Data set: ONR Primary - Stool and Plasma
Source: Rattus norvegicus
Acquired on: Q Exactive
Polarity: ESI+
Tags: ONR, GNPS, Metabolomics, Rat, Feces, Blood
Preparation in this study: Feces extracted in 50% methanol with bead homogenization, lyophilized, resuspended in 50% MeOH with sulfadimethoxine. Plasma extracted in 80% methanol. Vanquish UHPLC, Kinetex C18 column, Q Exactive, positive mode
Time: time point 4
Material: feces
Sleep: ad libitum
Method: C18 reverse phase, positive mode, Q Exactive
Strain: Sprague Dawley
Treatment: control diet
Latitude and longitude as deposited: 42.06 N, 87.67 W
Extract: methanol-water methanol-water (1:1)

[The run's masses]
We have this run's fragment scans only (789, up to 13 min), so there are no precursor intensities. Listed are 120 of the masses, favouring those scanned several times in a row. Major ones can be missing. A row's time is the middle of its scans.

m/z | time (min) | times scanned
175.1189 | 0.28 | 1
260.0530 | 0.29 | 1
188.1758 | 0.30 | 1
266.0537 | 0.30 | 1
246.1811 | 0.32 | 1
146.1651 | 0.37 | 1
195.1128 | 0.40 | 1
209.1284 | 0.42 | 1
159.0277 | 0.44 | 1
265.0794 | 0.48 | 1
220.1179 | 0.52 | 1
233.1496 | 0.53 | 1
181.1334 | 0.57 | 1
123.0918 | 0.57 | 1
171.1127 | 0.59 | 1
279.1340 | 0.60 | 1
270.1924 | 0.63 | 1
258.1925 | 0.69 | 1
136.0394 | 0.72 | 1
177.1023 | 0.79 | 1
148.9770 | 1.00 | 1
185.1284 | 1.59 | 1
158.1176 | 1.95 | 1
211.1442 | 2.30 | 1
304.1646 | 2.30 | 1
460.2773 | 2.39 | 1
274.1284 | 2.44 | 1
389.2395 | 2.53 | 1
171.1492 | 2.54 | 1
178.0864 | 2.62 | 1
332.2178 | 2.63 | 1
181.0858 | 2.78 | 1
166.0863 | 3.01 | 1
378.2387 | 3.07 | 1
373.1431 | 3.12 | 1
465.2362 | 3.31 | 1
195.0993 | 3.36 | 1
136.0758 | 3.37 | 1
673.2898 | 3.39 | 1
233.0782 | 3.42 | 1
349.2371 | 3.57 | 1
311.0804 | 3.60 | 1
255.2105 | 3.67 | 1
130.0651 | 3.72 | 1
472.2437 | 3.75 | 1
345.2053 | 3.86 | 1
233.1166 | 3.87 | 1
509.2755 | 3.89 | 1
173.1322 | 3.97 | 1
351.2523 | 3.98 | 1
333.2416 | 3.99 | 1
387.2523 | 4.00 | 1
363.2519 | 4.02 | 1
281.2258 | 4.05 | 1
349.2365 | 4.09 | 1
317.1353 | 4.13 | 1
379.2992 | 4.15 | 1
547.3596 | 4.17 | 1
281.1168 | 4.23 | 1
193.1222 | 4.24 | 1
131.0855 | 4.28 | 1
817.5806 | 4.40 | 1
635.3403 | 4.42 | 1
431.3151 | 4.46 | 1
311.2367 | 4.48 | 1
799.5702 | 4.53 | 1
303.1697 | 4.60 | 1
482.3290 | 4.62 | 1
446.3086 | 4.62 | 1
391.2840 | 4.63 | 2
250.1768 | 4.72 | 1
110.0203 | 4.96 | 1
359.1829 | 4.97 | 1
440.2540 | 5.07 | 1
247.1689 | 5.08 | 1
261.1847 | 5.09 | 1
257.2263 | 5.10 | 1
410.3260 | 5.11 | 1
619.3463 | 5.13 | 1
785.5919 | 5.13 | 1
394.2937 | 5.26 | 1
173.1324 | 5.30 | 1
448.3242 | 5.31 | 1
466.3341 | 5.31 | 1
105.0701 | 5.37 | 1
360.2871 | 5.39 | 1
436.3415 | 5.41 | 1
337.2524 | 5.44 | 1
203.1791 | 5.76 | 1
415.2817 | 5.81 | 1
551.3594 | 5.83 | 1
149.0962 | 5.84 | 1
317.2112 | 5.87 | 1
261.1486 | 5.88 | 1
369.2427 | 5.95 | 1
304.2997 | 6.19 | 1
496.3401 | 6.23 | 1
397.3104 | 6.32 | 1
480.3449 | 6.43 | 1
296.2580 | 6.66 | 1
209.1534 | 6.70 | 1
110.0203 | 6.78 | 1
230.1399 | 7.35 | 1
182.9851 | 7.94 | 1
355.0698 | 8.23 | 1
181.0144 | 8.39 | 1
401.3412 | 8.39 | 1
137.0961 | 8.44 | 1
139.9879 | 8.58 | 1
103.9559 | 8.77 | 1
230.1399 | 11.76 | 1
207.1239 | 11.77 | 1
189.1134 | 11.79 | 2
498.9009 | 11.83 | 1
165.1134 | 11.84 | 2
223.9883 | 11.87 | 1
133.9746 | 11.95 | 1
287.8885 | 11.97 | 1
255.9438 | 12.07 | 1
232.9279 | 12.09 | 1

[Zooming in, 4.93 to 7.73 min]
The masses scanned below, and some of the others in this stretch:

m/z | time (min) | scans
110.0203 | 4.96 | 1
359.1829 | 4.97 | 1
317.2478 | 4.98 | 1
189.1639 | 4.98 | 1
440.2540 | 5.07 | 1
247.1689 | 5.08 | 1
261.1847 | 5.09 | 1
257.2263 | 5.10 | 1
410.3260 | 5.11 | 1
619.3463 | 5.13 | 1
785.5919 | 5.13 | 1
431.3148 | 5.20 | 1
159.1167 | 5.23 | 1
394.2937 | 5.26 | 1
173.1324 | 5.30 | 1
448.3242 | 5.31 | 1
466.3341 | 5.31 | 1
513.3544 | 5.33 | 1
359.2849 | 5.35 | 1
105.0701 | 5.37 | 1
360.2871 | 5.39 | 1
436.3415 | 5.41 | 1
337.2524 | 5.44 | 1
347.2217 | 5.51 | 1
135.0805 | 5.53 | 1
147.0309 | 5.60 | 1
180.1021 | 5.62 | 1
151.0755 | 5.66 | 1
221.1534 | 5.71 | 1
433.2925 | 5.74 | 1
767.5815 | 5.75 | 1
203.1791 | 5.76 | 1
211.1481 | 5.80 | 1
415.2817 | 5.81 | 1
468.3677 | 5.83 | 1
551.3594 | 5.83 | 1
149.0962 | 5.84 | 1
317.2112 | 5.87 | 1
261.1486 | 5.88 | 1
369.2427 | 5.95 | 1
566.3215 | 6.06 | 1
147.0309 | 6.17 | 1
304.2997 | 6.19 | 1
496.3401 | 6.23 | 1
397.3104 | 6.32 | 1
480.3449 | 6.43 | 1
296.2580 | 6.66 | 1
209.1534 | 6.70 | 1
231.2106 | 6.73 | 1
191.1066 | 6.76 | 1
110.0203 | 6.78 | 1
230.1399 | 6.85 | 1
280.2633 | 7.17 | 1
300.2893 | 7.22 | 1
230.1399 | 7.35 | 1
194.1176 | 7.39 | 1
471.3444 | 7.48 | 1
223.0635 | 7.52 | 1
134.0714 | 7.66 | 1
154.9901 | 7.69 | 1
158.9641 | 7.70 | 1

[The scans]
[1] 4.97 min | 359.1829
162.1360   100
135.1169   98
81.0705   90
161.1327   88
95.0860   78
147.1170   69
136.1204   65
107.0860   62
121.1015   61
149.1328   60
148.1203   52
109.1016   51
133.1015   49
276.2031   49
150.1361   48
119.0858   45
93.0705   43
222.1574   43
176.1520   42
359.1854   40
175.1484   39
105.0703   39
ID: Ion C19H28NaO5+, likely [M+Na]+ of C19H28O5; structure open. A better scan would help confirm this. Estimated probability 0.72.
Assigned peaks: 81.0705: C6H9+; 93.0705: C7H9+; 95.0860: C7H11+; 105.0703: C8H9+; 107.0860: C8H11+; 109.1016: C8H13+; 119.0858: C9H11+; 121.1015: C9H13+; 133.1015: C10H13+; 135.1169: C10H15+; 147.1170: C11H15+; 149.1328: C11H17+; 161.1327: C12H17+; 175.1484: C13H19+; 359.1854: precursor

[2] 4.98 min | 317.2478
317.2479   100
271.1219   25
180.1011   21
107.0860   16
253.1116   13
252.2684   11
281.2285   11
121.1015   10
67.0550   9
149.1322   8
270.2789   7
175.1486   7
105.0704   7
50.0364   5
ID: Composition C21H33O2+; not identified further. A better scan would help confirm this.

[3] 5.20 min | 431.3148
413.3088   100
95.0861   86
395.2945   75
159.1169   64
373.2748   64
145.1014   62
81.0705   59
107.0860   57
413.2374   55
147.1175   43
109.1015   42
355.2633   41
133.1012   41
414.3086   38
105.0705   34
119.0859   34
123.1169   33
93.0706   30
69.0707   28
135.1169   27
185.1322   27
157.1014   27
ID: Composition C27H43O4+; not identified further. Estimated probability 1.00.
Assigned peaks: 69.0707: C5H9+; 81.0705: C6H9+; 93.0706: C7H9+; 95.0861: C7H11+; 105.0705: C8H9+; 107.0860: C8H11+; 109.1015: C8H13+; 119.0859: C9H11+; 123.1169: C9H15+; 133.1012: C10H13+; 135.1169: C10H15+; 145.1014: C11H13+; 147.1175: C11H15+; 157.1014: C12H13+; 159.1169: C12H15+; 185.1322: C14H17+; 355.2633: C24H35O2+; 373.2748: C24H37O3+; 395.2945: C27H39O2+

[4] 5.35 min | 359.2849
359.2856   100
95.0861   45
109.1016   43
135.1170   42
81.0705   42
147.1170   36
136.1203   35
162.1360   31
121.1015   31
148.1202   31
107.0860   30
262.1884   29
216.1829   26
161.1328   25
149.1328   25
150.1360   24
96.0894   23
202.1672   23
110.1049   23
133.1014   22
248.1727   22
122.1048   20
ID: Fragments with one fitting formula: 149.1328 C11H17+, 147.1170 C11H15+, 135.1170 C10H15+, 133.1014 C10H13+, 121.1015 C9H13+, 109.1016 C8H13+, 107.0860 C8H11+, 95.0861 C7H11+, 81.0705 C6H9+.

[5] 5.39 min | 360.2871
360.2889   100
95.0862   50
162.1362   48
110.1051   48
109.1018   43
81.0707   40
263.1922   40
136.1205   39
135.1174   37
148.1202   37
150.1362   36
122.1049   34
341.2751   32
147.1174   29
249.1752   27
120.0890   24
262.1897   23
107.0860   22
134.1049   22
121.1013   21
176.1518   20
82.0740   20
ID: Fragments with one fitting formula: 147.1174 C11H15+, 135.1174 C10H15+, 121.1013 C9H13+, 109.1018 C8H13+, 107.0860 C8H11+, 95.0862 C7H11+.

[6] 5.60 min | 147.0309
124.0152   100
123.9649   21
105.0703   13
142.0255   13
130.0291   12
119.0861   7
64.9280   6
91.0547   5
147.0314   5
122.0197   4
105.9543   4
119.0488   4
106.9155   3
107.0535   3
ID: No confident match or formula.

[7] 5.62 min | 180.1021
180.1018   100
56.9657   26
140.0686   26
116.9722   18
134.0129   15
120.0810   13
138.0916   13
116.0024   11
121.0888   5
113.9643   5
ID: Composition C10H14NO2+; not identified further.

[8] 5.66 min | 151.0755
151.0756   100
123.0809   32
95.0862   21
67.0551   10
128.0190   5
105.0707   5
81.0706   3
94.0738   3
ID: Ion C9H11O2+, likely [M+H]+ of C9H10O2; structure open. Estimated probability 0.71.
Ranked candidates for C9H10O2 [M+H]+: 12% 2-Ethyl-4-(2-furanyl)-2-propenal, CCC(C=O)=Cc1ccco1; 6% 2-methyl-3-(3-methylfuran-2-yl)prop-2-enal, CC(C=O)=Cc1occc1C; 82% none of these
Assigned peaks: 67.0551: C5H7+; 81.0706: C6H9+; 95.0862: C7H11+; 105.0707: C8H9+; 123.0809: C8H11O+; 151.0756: precursor

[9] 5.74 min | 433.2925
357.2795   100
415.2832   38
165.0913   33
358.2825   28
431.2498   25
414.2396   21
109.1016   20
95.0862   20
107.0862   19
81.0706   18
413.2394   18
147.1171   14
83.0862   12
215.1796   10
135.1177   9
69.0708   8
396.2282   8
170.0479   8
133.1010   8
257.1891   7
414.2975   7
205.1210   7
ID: Tentative composition C24H42NaO5+. This ion alone may not settle the call. Estimated probability 0.75.
Assigned peaks: 69.0708: C5H9+; 81.0706: C6H9+; 83.0862: C6H11+; 95.0862: C7H11+; 107.0862: C8H11+; 109.1016: C8H13+; 133.1010: C10H13+; 135.1177: C10H15+; 147.1171: C11H15+; 165.0913: C10H13O2+; 205.1210: C11H18NaO2+; 215.1796: C16H23+; 257.1891: C16H26NaO+; 357.2795: C24H37O2+; 415.2832: C24H40NaO4+

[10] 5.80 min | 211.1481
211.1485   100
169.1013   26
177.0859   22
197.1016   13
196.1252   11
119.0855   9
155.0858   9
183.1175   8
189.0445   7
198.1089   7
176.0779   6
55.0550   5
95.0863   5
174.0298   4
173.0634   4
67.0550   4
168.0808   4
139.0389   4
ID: Composition C16H19+; not identified further. A better scan would help confirm this. Estimated probability 0.98.
Assigned peaks: 55.0550: C4H7+; 67.0550: C5H7+; 95.0863: C7H11+; 119.0855: C9H11+; 155.0858: C12H11+; 169.1013: C13H13+; 183.1175: C14H15+; 196.1252: C15H16+•; 211.1485: precursor

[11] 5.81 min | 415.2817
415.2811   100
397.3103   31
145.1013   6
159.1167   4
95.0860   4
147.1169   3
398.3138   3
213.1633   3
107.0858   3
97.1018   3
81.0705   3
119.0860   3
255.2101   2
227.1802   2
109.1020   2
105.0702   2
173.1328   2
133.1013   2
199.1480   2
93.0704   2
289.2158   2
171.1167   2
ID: Composition C24H40NaO4+; not identified further.

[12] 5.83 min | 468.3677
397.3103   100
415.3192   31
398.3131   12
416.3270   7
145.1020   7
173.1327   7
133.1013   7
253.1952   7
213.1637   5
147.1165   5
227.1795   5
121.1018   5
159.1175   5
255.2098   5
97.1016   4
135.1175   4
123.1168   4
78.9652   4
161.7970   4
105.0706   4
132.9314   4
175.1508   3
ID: [M+NH4]+ of C27H46O5, probably trihydroxycholestanoic acid, CC(CCCC(C)C1CCC2C3C(O)CC4CC(O)CCC4(C)C3CC(O)C12C)C(=O)O. Estimated probability 0.75.
Ranked candidates for C27H46O5 [M+NH4]+: 75% trihydroxycholestanoic acid, CC(CCCC(C)C1CCC2C3C(O)CC4CC(O)CCC4(C)C3CC(O)C12C)C(=O)O; 3% CC(CCCC(C)C1CC(O)C2C3C(O)CC4CC(O)CCC4(C)C3CCC12C)C(=O)O; 22% none of these
Assigned peaks: 97.1016: C7H13+; 121.1018: C9H13+; 123.1168: C9H15+; 133.1013: C10H13+; 135.1175: C10H15+; 145.1020: C11H13+; 147.1165: C11H15+; 159.1175: C12H15+; 173.1327: C13H17+; 213.1637: C16H21+; 227.1795: C17H23+; 253.1952: C19H25+; 397.3103: C27H41O2+

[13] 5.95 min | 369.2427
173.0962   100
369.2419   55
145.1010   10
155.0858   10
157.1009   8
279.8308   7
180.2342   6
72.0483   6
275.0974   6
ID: Tentative composition C24H33O3+. Estimated probability 0.60.
Assigned peaks: 145.1010: C11H13+; 155.0858: C12H11+; 157.1009: C12H13+; 173.0962: C12H13O+; 369.2419: precursor

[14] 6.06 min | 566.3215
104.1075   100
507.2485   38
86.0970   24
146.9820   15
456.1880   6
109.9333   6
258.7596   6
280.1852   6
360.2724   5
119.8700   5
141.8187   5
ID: A weak lead: LPC 20:4, C28H50NO7P, [M+Na]+. Estimated probability 0.54.
Assigned peaks: 86.0970: C5H12N+; 104.1075: C5H14NO+; 146.9820: C2H5NaO4P+; 507.2485: C25H41NaO7P+

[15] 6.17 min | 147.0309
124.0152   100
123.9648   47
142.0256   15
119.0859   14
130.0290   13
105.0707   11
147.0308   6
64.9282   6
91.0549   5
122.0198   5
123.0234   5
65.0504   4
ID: Unknown.

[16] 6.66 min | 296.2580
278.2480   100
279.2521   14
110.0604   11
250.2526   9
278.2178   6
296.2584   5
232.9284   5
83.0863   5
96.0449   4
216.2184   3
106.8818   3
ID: Ion C18H34NO2+, likely [M+H]+ of C18H33NO2; structure open. Estimated probability 0.83.
Assigned peaks: 83.0863: C6H11+; 110.0604: C6H8NO+; 278.2480: C18H32NO+; 296.2584: precursor

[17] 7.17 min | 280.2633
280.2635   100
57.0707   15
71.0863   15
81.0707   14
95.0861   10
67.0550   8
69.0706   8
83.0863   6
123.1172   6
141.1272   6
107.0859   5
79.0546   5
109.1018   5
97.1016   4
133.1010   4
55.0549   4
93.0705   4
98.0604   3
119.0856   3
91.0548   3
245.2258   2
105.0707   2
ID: A weak lead: FA 18:2 amide, C18H33NO, [M+H]+. Estimated probability 0.55.
Assigned peaks: 55.0549: C4H7+; 57.0707: C4H9+; 67.0550: C5H7+; 69.0706: C5H9+; 71.0863: C5H11+; 79.0546: C6H7+; 81.0707: C6H9+; 83.0863: C6H11+; 91.0548: C7H7+; 93.0705: C7H9+; 95.0861: C7H11+; 97.1016: C7H13+; 98.0604: C5H8NO+; 105.0707: C8H9+; 107.0859: C8H11+; 109.1018: C8H13+; 119.0856: C9H11+; 123.1172: C9H15+; 133.1010: C10H13+; 141.1272: C9H17O+; 280.2635: precursor

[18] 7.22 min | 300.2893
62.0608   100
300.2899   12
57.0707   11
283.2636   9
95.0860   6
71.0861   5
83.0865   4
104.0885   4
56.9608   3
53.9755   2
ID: [M+H]+ of C18H37NO2; probably Palmitoylethanolamide, CCCCCCCCCCCCCCCC(=O)NCCO or a near isomer. Estimated probability 0.87. Class: Organonitrogen compounds.
Assigned peaks: 57.0707: C4H9+; 62.0608: C2H8NO+; 71.0861: C5H11+; 83.0865: C6H11+; 95.0860: C7H11+; 283.2636: C18H35O2+; 300.2899: precursor

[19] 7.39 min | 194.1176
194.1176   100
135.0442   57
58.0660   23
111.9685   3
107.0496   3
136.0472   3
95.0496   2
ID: Tentatively (4-carboxyphenyl)methyl-trimethylazanium, C[N+](C)(C)Cc1ccc(C(=O)O)cc1 (C11H16NO2, [M]+). Estimated probability 0.58.
Ranked candidates for C11H16NO2 [M]+: 58% (4-carboxyphenyl)methyl-trimethylazanium, C[N+](C)(C)Cc1ccc(C(=O)O)cc1; 6% (3-carboxyphenyl)methyl-trimethylazanium, C[N+](C)(C)Cc1cccc(C(=O)O)c1; 36% none of these
Assigned peaks: 58.0660: C3H8N+; 107.0496: C7H7O+; 135.0442: C8H7O2+; 194.1176: precursor

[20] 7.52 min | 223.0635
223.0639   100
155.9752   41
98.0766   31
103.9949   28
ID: Reads as inorganic or metal-containing ion. A better scan would help confirm this. Estimated probability 0.78.

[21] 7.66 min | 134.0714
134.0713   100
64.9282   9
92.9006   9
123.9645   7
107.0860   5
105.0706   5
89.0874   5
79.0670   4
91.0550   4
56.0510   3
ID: Composition C7H8N3+; not identified further. A better scan would help confirm this.

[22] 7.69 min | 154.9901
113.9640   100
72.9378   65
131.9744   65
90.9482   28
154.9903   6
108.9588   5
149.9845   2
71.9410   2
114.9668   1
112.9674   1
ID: Reads as inorganic or metal-containing ion. Estimated probability 0.80.

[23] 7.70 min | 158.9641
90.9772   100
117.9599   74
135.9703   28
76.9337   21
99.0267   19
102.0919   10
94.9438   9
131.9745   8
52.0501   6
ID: Reads as salt cluster ion. Estimated probability 0.80.

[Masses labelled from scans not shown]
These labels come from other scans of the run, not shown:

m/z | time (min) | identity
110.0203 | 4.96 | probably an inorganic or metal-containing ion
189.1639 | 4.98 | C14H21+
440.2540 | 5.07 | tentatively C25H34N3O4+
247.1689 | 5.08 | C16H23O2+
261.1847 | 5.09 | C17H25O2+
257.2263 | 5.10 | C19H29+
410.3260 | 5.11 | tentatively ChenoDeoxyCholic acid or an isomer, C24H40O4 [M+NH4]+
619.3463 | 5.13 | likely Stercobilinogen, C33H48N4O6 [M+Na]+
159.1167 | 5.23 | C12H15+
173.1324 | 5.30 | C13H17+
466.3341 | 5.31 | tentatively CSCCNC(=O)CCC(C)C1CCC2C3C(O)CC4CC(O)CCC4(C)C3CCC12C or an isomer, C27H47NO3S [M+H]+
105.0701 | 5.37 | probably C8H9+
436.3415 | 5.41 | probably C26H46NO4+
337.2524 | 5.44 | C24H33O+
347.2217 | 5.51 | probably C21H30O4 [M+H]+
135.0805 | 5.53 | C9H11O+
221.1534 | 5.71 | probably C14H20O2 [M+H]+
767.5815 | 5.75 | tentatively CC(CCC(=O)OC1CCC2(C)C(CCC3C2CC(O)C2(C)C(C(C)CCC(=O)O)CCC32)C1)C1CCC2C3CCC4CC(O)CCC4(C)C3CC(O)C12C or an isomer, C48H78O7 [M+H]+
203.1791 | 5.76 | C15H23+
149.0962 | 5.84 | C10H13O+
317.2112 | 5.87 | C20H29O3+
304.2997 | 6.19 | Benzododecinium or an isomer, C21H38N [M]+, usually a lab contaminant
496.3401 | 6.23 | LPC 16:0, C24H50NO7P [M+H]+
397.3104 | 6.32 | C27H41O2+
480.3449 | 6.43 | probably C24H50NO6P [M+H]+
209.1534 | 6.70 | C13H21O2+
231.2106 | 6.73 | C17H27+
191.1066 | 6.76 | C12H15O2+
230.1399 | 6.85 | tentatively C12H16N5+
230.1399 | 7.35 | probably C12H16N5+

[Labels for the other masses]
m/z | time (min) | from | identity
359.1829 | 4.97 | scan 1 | probably C19H28O5 [M+Na]+
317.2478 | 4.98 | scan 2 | probably C21H33O2+
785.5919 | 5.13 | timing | probably [2M+H]+ of the molecule that gives 410.3260 (tentatively ChenoDeoxyCholic acid or an isomer)
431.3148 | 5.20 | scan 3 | C27H43O4+
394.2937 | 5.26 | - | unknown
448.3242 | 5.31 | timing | probably [M+H-H2O]+ of the molecule that gives 466.3341 (C27H47NO3S)
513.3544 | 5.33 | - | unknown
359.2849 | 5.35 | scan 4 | unknown
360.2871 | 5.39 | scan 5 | unknown
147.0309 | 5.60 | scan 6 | unknown
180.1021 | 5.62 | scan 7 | probably C10H14NO2+
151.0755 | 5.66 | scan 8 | probably C9H10O2 [M+H]+
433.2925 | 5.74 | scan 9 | tentatively C24H42NaO5+
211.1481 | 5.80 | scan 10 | probably C16H19+
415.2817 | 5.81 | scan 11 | probably C24H40NaO4+
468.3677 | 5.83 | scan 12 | likely trihydroxycholestanoic acid, C27H46O5 [M+NH4]+
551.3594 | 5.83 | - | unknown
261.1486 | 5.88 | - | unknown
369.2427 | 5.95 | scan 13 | tentatively C24H33O3+
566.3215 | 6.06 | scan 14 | tentatively LPC 20:4, C28H50NO7P [M+Na]+
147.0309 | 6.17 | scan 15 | unknown
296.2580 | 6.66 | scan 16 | probably C18H33NO2 [M+H]+
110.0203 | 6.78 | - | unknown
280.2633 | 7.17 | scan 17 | tentatively FA 18:2 amide, C18H33NO [M+H]+
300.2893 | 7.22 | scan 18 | likely Palmitoylethanolamide or an isomer, C18H37NO2 [M+H]+
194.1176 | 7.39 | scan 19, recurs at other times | tentatively (4-carboxyphenyl)methyl-trimethylazanium, C11H16NO2 [M]+, usually a lab contaminant (perhaps background, or a peak's tail)
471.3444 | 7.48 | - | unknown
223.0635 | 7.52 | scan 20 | probably an inorganic or metal-containing ion
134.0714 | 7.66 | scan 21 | probably C7H8N3+
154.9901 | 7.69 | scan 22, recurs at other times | probably an inorganic or metal-containing ion (perhaps background, or a peak's tail)
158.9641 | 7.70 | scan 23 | probably a salt cluster ion

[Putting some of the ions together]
- At 5.11 min, 2 masses probably come from one molecule, tentatively ChenoDeoxyCholic acid or an isomer (C24H40O4): 410.3260 [M+NH4]+ and 785.5919 [2M+H]+.
- At 5.31 min, 2 masses probably come from one molecule, tentatively CSCCNC(=O)CCC(C)C1CCC2C3C(O)CC4CC(O)CCC4(C)C3CCC12C or an isomer (C27H47NO3S): 466.3341 [M+H]+ and 448.3242 [M+H-H2O]+.